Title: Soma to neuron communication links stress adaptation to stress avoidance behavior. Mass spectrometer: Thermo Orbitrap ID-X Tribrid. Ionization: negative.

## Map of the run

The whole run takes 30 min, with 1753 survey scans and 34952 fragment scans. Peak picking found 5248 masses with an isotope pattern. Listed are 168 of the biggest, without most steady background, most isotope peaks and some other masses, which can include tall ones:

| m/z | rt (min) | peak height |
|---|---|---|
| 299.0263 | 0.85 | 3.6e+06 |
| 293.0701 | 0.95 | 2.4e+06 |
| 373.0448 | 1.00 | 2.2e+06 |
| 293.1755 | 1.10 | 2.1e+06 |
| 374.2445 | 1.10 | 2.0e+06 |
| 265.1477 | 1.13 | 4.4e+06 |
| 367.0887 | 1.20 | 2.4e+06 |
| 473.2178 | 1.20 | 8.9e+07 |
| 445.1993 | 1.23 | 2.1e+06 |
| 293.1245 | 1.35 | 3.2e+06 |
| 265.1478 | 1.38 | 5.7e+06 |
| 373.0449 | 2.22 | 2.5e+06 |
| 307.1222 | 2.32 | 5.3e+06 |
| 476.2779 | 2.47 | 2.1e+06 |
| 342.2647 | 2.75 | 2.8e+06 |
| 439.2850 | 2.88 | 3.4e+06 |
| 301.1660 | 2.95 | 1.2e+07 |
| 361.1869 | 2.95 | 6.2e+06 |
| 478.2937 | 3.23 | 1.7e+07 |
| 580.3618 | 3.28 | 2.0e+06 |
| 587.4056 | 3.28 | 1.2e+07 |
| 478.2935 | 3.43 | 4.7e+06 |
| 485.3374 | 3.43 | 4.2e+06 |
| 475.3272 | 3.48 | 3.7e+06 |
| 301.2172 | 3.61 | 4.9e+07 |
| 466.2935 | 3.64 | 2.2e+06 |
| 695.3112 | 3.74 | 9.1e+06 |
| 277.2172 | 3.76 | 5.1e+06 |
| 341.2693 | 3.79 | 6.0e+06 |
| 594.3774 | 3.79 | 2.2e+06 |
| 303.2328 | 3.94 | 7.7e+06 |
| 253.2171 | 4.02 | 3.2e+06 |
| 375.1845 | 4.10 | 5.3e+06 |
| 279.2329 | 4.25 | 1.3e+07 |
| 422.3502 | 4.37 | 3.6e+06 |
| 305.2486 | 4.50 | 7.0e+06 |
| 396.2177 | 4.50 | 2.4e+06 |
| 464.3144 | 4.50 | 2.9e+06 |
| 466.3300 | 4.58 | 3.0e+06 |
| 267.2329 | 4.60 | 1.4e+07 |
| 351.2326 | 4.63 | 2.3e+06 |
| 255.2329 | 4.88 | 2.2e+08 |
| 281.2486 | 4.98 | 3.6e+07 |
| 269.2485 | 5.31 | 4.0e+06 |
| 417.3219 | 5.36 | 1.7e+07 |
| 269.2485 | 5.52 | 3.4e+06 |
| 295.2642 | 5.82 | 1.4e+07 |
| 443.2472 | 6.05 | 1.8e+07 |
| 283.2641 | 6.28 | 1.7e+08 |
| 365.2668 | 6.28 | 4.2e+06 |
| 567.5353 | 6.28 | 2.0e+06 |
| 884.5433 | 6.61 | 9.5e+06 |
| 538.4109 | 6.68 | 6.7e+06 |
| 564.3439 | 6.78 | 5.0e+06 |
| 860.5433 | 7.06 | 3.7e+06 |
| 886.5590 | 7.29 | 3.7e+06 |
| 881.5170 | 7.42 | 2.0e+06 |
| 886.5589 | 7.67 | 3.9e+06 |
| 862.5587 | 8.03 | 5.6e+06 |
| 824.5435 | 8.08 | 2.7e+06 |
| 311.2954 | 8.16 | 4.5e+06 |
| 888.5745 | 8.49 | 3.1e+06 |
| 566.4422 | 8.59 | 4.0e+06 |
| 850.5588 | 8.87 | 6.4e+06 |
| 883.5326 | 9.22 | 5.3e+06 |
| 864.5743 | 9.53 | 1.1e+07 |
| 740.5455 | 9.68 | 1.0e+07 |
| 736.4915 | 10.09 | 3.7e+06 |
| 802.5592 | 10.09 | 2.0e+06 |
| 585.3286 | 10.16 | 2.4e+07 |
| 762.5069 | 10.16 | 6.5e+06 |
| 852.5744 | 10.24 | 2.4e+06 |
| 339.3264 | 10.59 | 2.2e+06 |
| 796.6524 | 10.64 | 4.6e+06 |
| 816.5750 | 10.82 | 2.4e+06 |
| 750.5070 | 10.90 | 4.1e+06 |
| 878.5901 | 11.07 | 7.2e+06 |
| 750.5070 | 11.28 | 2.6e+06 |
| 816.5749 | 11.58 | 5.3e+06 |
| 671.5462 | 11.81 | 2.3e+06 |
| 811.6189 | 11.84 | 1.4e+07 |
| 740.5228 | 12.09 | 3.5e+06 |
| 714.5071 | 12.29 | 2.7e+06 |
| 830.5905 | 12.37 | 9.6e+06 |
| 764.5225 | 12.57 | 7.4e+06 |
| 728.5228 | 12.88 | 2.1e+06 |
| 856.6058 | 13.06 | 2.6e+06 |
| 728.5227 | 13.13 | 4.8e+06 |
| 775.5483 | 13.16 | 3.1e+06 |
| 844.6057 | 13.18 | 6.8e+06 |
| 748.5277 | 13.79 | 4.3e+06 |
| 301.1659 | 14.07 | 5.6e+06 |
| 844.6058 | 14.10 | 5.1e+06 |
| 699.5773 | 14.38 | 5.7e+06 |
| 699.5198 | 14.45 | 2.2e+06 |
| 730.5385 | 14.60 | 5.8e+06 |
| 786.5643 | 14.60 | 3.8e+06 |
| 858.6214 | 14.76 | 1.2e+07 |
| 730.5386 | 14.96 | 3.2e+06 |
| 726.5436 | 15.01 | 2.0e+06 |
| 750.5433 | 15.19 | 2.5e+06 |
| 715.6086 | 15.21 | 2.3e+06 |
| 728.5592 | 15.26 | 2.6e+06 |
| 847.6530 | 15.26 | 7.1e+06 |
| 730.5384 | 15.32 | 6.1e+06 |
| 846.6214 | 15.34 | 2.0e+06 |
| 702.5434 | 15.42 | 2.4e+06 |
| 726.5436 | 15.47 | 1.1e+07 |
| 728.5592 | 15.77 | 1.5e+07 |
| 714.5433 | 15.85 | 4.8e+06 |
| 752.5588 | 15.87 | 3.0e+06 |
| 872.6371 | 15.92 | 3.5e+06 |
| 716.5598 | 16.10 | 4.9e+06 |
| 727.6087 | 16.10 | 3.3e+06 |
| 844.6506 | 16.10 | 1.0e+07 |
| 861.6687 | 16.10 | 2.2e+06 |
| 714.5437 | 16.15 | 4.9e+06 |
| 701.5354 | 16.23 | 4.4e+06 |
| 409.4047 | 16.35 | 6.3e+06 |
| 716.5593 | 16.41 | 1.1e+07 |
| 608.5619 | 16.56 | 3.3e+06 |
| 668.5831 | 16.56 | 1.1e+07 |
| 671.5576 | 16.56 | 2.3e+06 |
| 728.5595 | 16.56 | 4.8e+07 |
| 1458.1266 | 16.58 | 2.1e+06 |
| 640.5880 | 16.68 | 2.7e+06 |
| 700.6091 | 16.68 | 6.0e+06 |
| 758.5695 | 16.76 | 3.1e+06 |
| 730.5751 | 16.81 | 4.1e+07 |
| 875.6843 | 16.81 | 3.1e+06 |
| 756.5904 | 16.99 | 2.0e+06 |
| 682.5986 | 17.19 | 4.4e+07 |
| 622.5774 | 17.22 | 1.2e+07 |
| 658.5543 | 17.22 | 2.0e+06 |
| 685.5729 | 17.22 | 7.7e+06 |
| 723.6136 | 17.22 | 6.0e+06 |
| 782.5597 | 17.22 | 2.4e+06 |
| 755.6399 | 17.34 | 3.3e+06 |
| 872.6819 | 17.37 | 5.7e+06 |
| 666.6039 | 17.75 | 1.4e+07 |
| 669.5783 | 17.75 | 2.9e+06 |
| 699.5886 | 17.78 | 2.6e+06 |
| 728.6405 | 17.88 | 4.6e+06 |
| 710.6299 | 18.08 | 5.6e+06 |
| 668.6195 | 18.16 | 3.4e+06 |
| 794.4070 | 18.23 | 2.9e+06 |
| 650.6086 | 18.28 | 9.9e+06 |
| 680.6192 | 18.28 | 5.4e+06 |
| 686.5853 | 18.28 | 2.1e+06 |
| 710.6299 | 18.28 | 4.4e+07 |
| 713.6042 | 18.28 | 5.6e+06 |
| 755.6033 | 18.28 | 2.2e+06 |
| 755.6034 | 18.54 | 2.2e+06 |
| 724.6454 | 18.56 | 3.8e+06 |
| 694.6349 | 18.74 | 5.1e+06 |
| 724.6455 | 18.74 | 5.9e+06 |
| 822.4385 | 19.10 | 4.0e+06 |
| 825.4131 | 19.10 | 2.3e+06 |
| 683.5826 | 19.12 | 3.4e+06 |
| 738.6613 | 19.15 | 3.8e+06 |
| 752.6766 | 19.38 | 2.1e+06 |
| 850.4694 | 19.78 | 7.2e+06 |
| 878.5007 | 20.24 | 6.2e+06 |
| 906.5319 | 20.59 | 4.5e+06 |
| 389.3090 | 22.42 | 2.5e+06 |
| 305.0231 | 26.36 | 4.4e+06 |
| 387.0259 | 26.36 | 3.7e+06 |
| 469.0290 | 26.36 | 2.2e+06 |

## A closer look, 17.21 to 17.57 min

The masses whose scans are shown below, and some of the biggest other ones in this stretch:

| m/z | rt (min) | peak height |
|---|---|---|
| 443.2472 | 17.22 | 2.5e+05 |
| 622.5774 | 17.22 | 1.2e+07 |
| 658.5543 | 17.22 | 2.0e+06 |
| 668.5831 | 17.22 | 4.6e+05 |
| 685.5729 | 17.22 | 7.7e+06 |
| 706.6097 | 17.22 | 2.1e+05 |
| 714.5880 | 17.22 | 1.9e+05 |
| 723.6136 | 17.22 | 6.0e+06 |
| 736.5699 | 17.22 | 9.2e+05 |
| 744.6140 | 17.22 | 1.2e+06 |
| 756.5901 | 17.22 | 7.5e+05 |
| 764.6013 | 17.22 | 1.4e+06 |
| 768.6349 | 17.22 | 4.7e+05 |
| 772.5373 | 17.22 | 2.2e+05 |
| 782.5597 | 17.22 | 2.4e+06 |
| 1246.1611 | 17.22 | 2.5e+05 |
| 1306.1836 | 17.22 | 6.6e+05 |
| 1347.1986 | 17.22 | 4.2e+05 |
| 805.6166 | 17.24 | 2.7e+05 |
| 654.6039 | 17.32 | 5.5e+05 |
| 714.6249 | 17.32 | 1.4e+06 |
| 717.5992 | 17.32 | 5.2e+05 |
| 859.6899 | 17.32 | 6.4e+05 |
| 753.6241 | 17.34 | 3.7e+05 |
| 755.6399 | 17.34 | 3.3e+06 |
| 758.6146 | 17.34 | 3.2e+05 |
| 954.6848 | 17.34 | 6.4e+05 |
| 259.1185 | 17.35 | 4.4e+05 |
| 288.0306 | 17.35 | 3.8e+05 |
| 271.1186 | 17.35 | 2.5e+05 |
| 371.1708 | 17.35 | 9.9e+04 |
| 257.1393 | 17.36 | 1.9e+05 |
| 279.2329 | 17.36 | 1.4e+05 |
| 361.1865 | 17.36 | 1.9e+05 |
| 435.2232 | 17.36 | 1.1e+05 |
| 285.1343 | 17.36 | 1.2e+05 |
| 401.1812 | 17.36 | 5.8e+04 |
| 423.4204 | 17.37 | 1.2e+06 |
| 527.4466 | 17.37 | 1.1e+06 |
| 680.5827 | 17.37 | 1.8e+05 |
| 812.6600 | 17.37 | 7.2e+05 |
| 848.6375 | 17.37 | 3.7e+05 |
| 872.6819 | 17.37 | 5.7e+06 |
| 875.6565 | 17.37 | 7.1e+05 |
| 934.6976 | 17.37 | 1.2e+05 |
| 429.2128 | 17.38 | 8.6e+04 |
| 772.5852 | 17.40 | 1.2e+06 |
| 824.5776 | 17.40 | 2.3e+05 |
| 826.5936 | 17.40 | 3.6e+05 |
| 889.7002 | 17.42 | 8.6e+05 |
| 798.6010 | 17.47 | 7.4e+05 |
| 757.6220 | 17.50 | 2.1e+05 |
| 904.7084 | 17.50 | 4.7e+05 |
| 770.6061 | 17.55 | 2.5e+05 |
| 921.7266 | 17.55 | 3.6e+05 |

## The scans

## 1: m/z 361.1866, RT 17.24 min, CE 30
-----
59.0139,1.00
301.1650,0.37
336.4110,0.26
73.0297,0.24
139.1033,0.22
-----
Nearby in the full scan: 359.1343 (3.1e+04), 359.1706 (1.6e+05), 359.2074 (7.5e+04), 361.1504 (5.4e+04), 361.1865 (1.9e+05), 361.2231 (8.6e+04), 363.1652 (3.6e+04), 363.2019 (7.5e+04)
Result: The ion is C17H29O8-. Estimated probability 0.99.
Peak formulas, by exact mass:
  59.0139 C2H3O2-
  73.0297 C3H5O2-
  301.1650 C15H25O6- (C2H4O2 lost)

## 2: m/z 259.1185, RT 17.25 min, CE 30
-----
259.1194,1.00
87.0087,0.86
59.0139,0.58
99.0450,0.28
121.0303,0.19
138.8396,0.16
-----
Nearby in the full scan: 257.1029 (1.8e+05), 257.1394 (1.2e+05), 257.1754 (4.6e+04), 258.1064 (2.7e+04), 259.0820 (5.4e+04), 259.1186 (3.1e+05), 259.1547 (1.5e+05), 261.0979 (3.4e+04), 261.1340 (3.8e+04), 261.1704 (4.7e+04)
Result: C12H19O6-; most likely C12H20O6 as [M-H]-. No structure assigned. Estimated probability 0.82.
Peak formulas, by exact mass:
  59.0139 C2H3O2-
  87.0087 C3H3O3-
  99.0450 C5H7O2-
  121.0303 C7H5O2-
  259.1194 precursor

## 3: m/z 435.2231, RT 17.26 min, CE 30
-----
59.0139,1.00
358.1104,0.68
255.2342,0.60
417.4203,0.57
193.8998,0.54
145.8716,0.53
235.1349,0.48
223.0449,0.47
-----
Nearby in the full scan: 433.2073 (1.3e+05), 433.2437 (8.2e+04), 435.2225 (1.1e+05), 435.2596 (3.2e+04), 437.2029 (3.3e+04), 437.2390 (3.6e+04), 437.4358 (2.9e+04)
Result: Tentative composition C20H35O10-.

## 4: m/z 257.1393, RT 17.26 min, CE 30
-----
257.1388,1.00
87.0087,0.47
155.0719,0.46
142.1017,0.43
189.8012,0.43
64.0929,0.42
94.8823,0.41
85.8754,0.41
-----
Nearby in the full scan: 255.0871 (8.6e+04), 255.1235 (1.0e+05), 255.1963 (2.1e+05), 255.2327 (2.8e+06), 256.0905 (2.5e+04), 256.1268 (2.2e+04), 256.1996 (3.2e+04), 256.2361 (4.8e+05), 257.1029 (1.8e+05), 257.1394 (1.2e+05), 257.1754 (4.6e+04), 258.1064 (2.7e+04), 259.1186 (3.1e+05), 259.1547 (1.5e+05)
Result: Tentative composition C13H21O5-. This scan alone may not settle the call. The spectrum may be mixed.

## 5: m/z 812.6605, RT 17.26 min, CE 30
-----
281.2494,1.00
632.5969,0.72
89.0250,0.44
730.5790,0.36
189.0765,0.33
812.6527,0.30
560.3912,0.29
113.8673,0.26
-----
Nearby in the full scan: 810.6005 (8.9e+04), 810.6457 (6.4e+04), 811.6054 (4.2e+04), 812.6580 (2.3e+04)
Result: The ion is C47H90NO9-. This ion alone may not settle the call. Estimated probability 0.90.
Peak formulas, by exact mass:
  89.0250 C3H5O3-
  189.0765 C8H13O5-
  281.2494 C18H33O2-
  632.5969 C41H78NO3-
  812.6527 precursor

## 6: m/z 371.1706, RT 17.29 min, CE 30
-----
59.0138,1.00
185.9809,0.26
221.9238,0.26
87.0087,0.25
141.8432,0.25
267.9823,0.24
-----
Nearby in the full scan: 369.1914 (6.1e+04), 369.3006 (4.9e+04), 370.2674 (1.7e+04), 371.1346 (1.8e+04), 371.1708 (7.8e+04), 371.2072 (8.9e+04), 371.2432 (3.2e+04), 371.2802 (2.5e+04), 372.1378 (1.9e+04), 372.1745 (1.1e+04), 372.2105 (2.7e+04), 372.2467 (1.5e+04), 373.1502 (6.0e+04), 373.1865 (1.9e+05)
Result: The ion is C18H27O8-. This scan alone may not settle the call. Estimated probability 0.97. The spectrum may be mixed.
Peak formulas, by exact mass:
  59.0138 C2H3O2-
  87.0087 C3H3O3-

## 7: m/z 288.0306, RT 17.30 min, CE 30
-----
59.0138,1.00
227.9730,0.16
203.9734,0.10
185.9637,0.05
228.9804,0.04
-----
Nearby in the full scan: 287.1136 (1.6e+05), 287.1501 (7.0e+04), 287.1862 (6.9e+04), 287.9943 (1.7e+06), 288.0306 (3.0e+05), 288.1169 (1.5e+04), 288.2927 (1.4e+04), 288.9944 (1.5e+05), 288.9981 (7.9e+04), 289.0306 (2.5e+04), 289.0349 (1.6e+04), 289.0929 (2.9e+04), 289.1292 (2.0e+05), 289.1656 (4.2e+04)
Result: Formula candidates: C11H12Cl2N3O2- 0.16. The spectrum may be mixed.

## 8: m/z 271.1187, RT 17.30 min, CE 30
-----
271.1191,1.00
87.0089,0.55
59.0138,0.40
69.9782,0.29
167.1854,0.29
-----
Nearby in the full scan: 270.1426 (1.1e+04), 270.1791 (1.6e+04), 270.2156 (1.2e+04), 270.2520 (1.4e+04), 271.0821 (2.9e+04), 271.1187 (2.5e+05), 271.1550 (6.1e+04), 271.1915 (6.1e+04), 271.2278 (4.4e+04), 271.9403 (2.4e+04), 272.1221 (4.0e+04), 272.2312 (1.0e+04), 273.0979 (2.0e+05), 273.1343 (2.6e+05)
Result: The ion is C13H19O6-. This scan alone may not settle the call. Estimated probability 0.97.
Peak formulas, by exact mass:
  59.0138 C2H3O2-
  87.0089 C3H3O3-
  271.1191 precursor

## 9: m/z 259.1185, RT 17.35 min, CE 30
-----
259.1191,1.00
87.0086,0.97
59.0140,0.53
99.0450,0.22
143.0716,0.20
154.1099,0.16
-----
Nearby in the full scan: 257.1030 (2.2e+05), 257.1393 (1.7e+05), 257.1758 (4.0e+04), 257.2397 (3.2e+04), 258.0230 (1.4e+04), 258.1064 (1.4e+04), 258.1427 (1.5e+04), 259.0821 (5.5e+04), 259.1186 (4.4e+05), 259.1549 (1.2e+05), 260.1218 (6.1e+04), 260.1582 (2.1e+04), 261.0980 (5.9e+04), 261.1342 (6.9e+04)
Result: The ion is C12H19O6-. Estimated probability 1.00.
Peak formulas, by exact mass:
  59.0140 C2H3O2-
  87.0086 C3H3O3-
  99.0450 C5H7O2-
  143.0716 C7H11O3-
  259.1191 precursor

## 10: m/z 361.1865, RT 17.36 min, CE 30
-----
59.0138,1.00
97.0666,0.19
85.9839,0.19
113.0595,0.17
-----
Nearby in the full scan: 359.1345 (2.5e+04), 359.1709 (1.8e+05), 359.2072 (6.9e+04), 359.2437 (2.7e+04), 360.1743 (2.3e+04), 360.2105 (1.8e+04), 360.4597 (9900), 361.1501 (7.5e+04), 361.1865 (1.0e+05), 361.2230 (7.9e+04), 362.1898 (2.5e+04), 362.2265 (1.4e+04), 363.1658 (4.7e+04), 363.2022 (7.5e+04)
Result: The ion is C17H29O8-. Estimated probability 0.94.
Peak formulas, by exact mass:
  59.0138 C2H3O2-
  97.0666 C6H9O-

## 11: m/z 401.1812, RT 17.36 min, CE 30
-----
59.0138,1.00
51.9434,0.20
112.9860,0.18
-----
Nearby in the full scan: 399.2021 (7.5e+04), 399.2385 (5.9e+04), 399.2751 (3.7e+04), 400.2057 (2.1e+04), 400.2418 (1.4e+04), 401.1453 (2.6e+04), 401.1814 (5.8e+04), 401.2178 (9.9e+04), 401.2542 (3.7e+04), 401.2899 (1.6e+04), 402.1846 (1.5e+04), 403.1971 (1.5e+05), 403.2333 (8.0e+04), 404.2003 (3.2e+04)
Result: Tentative composition C19H29O9-. Estimated probability 0.59. The spectrum may be mixed.
Peak formulas, by exact mass:
  59.0138 C2H3O2-

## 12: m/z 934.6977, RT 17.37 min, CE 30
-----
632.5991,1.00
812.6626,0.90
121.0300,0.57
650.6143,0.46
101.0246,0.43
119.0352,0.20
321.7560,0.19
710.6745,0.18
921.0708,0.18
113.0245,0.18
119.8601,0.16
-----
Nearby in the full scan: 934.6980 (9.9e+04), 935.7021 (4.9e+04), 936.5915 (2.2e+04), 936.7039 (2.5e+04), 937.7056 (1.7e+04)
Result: Tentative composition C54H96NO11-. Estimated probability 0.63.
Peak formulas, by exact mass:
  101.0246 C4H5O3-
  113.0245 C5H5O3-
  119.0352 C4H7O4-
  121.0300 C7H5O2-
  632.5991 C41H78NO3-
  710.6745 C52H86-•
  812.6626 C47H90NO9-

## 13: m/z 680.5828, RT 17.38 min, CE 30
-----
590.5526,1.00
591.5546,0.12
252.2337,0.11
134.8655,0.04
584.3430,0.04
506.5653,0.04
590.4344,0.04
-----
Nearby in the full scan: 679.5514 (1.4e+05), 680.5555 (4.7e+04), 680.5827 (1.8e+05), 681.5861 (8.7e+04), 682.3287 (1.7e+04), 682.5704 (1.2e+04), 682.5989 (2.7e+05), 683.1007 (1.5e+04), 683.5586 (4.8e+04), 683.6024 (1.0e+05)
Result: Tentative composition C41H78NO6-. This ion alone may not settle the call. Estimated probability 0.54.
Peak formulas, by exact mass:
  252.2337 C16H30NO-
  590.5526 C38H72NO3- (C3H6O3 lost)

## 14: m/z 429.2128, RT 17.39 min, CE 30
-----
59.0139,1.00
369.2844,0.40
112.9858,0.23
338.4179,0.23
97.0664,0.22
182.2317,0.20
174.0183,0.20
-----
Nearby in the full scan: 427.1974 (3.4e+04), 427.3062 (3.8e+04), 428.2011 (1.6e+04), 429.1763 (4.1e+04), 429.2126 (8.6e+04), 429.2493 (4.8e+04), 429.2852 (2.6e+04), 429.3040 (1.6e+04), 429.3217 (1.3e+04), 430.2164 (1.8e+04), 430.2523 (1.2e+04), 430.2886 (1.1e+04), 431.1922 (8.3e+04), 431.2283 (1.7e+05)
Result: Tentative composition C21H33O9-. This scan alone may not settle the call. The spectrum may be mixed.

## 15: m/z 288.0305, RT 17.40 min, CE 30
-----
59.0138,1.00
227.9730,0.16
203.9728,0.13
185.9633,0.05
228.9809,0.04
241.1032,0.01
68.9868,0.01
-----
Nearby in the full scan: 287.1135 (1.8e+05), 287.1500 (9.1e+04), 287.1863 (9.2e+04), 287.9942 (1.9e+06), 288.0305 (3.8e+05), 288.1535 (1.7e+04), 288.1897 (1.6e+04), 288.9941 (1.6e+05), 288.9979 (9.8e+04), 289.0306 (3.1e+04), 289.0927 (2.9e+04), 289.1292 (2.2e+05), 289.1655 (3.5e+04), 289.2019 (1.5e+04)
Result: Formula candidates: C7H15NO7PS- 0.15. The spectrum may be mixed.

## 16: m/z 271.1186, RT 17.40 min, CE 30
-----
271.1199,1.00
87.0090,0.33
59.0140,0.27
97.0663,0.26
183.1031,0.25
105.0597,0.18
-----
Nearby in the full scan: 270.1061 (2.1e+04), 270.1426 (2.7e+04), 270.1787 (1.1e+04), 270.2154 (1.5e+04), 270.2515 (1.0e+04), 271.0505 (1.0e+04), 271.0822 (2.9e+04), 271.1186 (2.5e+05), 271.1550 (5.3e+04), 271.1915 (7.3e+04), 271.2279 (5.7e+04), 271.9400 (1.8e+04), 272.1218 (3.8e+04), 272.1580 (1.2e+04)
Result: Tentative composition C13H19O6-. Estimated probability 0.75.
Peak formulas, by exact mass:
  59.0140 C2H3O2-
  87.0090 C3H3O3-
  97.0663 C6H9O-
  183.1031 C10H15O3- (C3H4O3 lost)
  271.1199 precursor

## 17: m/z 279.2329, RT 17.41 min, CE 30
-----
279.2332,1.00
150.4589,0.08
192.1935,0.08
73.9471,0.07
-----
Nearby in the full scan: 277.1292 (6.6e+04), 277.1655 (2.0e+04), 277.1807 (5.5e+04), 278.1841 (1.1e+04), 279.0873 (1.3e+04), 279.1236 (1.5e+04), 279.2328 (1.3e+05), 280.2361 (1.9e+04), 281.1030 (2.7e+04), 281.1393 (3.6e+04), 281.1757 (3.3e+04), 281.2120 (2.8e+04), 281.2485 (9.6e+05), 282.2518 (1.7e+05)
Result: Tentative composition C18H31O2-. This ion alone may not settle the call.

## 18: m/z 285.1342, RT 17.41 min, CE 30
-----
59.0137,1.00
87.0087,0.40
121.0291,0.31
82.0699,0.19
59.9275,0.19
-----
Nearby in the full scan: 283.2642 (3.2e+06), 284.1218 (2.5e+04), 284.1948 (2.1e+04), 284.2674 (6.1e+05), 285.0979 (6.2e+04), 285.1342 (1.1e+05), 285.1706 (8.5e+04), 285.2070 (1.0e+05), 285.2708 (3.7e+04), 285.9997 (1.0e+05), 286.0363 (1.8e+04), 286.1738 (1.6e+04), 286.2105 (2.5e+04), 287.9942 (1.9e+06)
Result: The ion is C14H21O6-. Estimated probability 0.98.
Peak formulas, by exact mass:
  59.0137 C2H3O2-
  87.0087 C3H3O3-
  121.0291 C7H5O2-

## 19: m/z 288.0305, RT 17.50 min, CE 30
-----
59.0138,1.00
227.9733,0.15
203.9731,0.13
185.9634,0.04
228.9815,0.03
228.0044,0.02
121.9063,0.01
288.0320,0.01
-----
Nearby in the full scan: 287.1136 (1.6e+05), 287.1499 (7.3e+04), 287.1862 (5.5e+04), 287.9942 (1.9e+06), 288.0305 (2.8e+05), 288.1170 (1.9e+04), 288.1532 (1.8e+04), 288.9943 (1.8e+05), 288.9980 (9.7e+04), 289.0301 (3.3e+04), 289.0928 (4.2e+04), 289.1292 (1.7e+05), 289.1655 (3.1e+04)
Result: Formula candidates: C11H12Cl2N3O2- 0.80. The first would be C11H13Cl2N3O2 as [M-H]-. Under C11H12Cl2N3O2-: fragments: 227.9733 C8H4Cl2N3O-, 203.9731 C6H4Cl2N3O-, 59.0138 C2H3O2-. The spectrum may be mixed.

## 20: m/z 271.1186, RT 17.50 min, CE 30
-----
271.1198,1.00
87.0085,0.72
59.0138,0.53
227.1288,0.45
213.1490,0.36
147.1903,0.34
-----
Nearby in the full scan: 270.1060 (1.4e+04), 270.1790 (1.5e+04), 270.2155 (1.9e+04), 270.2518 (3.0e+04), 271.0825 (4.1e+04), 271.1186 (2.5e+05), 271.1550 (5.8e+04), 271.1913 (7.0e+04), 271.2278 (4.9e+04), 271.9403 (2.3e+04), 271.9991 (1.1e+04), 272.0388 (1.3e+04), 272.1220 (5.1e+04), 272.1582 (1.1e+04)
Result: Tentative composition C13H19O6-. Estimated probability 0.64.
Peak formulas, by exact mass:
  59.0138 C2H3O2-
  87.0085 C3H3O3-
  227.1288 C12H19O4- (CO2 lost)
  271.1198 precursor

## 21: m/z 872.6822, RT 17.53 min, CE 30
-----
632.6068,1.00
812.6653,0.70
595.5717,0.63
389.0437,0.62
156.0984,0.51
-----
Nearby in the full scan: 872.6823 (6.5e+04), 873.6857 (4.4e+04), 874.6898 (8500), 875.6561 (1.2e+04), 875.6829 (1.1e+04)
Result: Tentative composition C49H94NO11-.

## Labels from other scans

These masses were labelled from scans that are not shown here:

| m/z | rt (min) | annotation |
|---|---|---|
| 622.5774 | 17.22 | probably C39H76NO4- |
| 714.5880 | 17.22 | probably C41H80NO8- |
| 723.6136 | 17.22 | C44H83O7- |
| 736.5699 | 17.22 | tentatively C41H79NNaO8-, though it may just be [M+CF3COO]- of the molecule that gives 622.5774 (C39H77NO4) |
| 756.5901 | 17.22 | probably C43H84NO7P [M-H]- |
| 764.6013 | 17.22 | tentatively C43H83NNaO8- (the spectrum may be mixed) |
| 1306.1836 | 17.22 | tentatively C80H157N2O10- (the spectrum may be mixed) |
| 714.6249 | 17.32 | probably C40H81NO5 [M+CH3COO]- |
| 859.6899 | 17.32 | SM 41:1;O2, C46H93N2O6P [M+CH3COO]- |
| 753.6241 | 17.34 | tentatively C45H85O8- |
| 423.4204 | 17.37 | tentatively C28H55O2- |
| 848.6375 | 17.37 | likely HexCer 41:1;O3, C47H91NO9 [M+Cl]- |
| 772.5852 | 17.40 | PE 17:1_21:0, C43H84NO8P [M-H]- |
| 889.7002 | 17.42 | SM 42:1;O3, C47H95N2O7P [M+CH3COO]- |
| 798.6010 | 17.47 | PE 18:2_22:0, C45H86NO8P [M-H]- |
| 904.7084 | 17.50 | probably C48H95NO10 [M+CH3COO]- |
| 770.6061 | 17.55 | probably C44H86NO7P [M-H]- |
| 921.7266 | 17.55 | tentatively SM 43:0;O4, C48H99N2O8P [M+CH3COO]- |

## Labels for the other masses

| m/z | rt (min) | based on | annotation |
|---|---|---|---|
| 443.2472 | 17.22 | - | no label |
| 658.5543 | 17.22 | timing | probably [M+Cl]- of the molecule that gives 622.5774 (C39H77NO4) |
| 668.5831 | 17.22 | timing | probably [M+HCOO]- of the molecule that gives 622.5774 (C39H77NO4) |
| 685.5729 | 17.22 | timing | probably [M+NO3]- of the molecule that gives 622.5774 (C39H77NO4) |
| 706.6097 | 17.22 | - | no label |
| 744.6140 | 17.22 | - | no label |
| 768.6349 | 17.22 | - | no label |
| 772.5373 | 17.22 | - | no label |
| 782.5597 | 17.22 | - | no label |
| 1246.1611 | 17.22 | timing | probably [2M-H]- of the molecule that gives 622.5774 (C39H77NO4) |
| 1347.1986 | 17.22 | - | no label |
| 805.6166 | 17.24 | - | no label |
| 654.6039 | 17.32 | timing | probably [M-H]- of the molecule that gives 714.6249 (C40H81NO5) |
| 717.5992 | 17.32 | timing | probably [M+NO3]- of the molecule that gives 714.6249 (C40H81NO5) |
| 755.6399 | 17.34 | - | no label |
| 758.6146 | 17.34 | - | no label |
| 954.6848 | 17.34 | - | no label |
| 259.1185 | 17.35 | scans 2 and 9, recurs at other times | probably C12H20O6 [M-H]- (perhaps background, or a peak's tail) |
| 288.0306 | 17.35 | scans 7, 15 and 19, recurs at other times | no label (perhaps background, or a peak's tail) |
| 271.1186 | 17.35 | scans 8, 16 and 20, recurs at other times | probably C13H19O6- (perhaps background, or a peak's tail) |
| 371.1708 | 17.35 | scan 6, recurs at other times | probably C18H27O8- (the spectrum may be mixed) (perhaps background, or a peak's tail) |
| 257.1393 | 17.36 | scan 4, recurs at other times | tentatively C13H21O5- (the spectrum may be mixed) (perhaps background, or a peak's tail) |
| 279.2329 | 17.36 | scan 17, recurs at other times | tentatively C18H31O2- (perhaps background, or a peak's tail) |
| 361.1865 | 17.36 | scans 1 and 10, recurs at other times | C17H29O8- (perhaps background, or a peak's tail) |
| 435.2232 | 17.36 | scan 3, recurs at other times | tentatively C20H35O10- (perhaps background, or a peak's tail) |
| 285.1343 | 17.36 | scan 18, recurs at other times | C14H21O6- (perhaps background, or a peak's tail) |
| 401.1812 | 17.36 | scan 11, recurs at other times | tentatively C19H29O9- (the spectrum may be mixed) (perhaps background, or a peak's tail) |
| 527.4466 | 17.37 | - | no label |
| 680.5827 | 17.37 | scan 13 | tentatively C41H78NO6- |
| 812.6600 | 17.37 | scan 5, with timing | probably [M-H]- of the molecule that gives 848.6375 (likely HexCer 41:1;O3) |
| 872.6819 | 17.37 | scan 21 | tentatively C49H94NO11- |
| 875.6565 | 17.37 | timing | probably [M+NO3]- of the molecule that gives 848.6375 (likely HexCer 41:1;O3) |
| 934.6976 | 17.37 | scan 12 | tentatively C54H96NO11- |
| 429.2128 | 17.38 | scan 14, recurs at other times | tentatively C21H33O9- (the spectrum may be mixed) (perhaps background, or a peak's tail) |
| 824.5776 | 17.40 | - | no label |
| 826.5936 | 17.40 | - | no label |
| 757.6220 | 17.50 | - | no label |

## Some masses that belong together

- At 17.22 min, 5 masses probably come from one molecule, C39H77NO4: 622.5774 [M-H]-, 668.5831 [M+HCOO]-, 658.5543 [M+Cl]-, 685.5729 [M+NO3]- and 1246.1611 [2M-H]-.
- At 17.32 min, 3 masses probably come from one molecule, C40H81NO5: 714.6249 [M+CH3COO]-, 654.6039 [M-H]- and 717.5992 [M+NO3]-.
- At 17.37 min, 3 masses probably come from one molecule, likely HexCer 41:1;O3 (C47H91NO9): 848.6375 [M+Cl]-, 812.6600 [M-H]- and 875.6565 [M+NO3]-.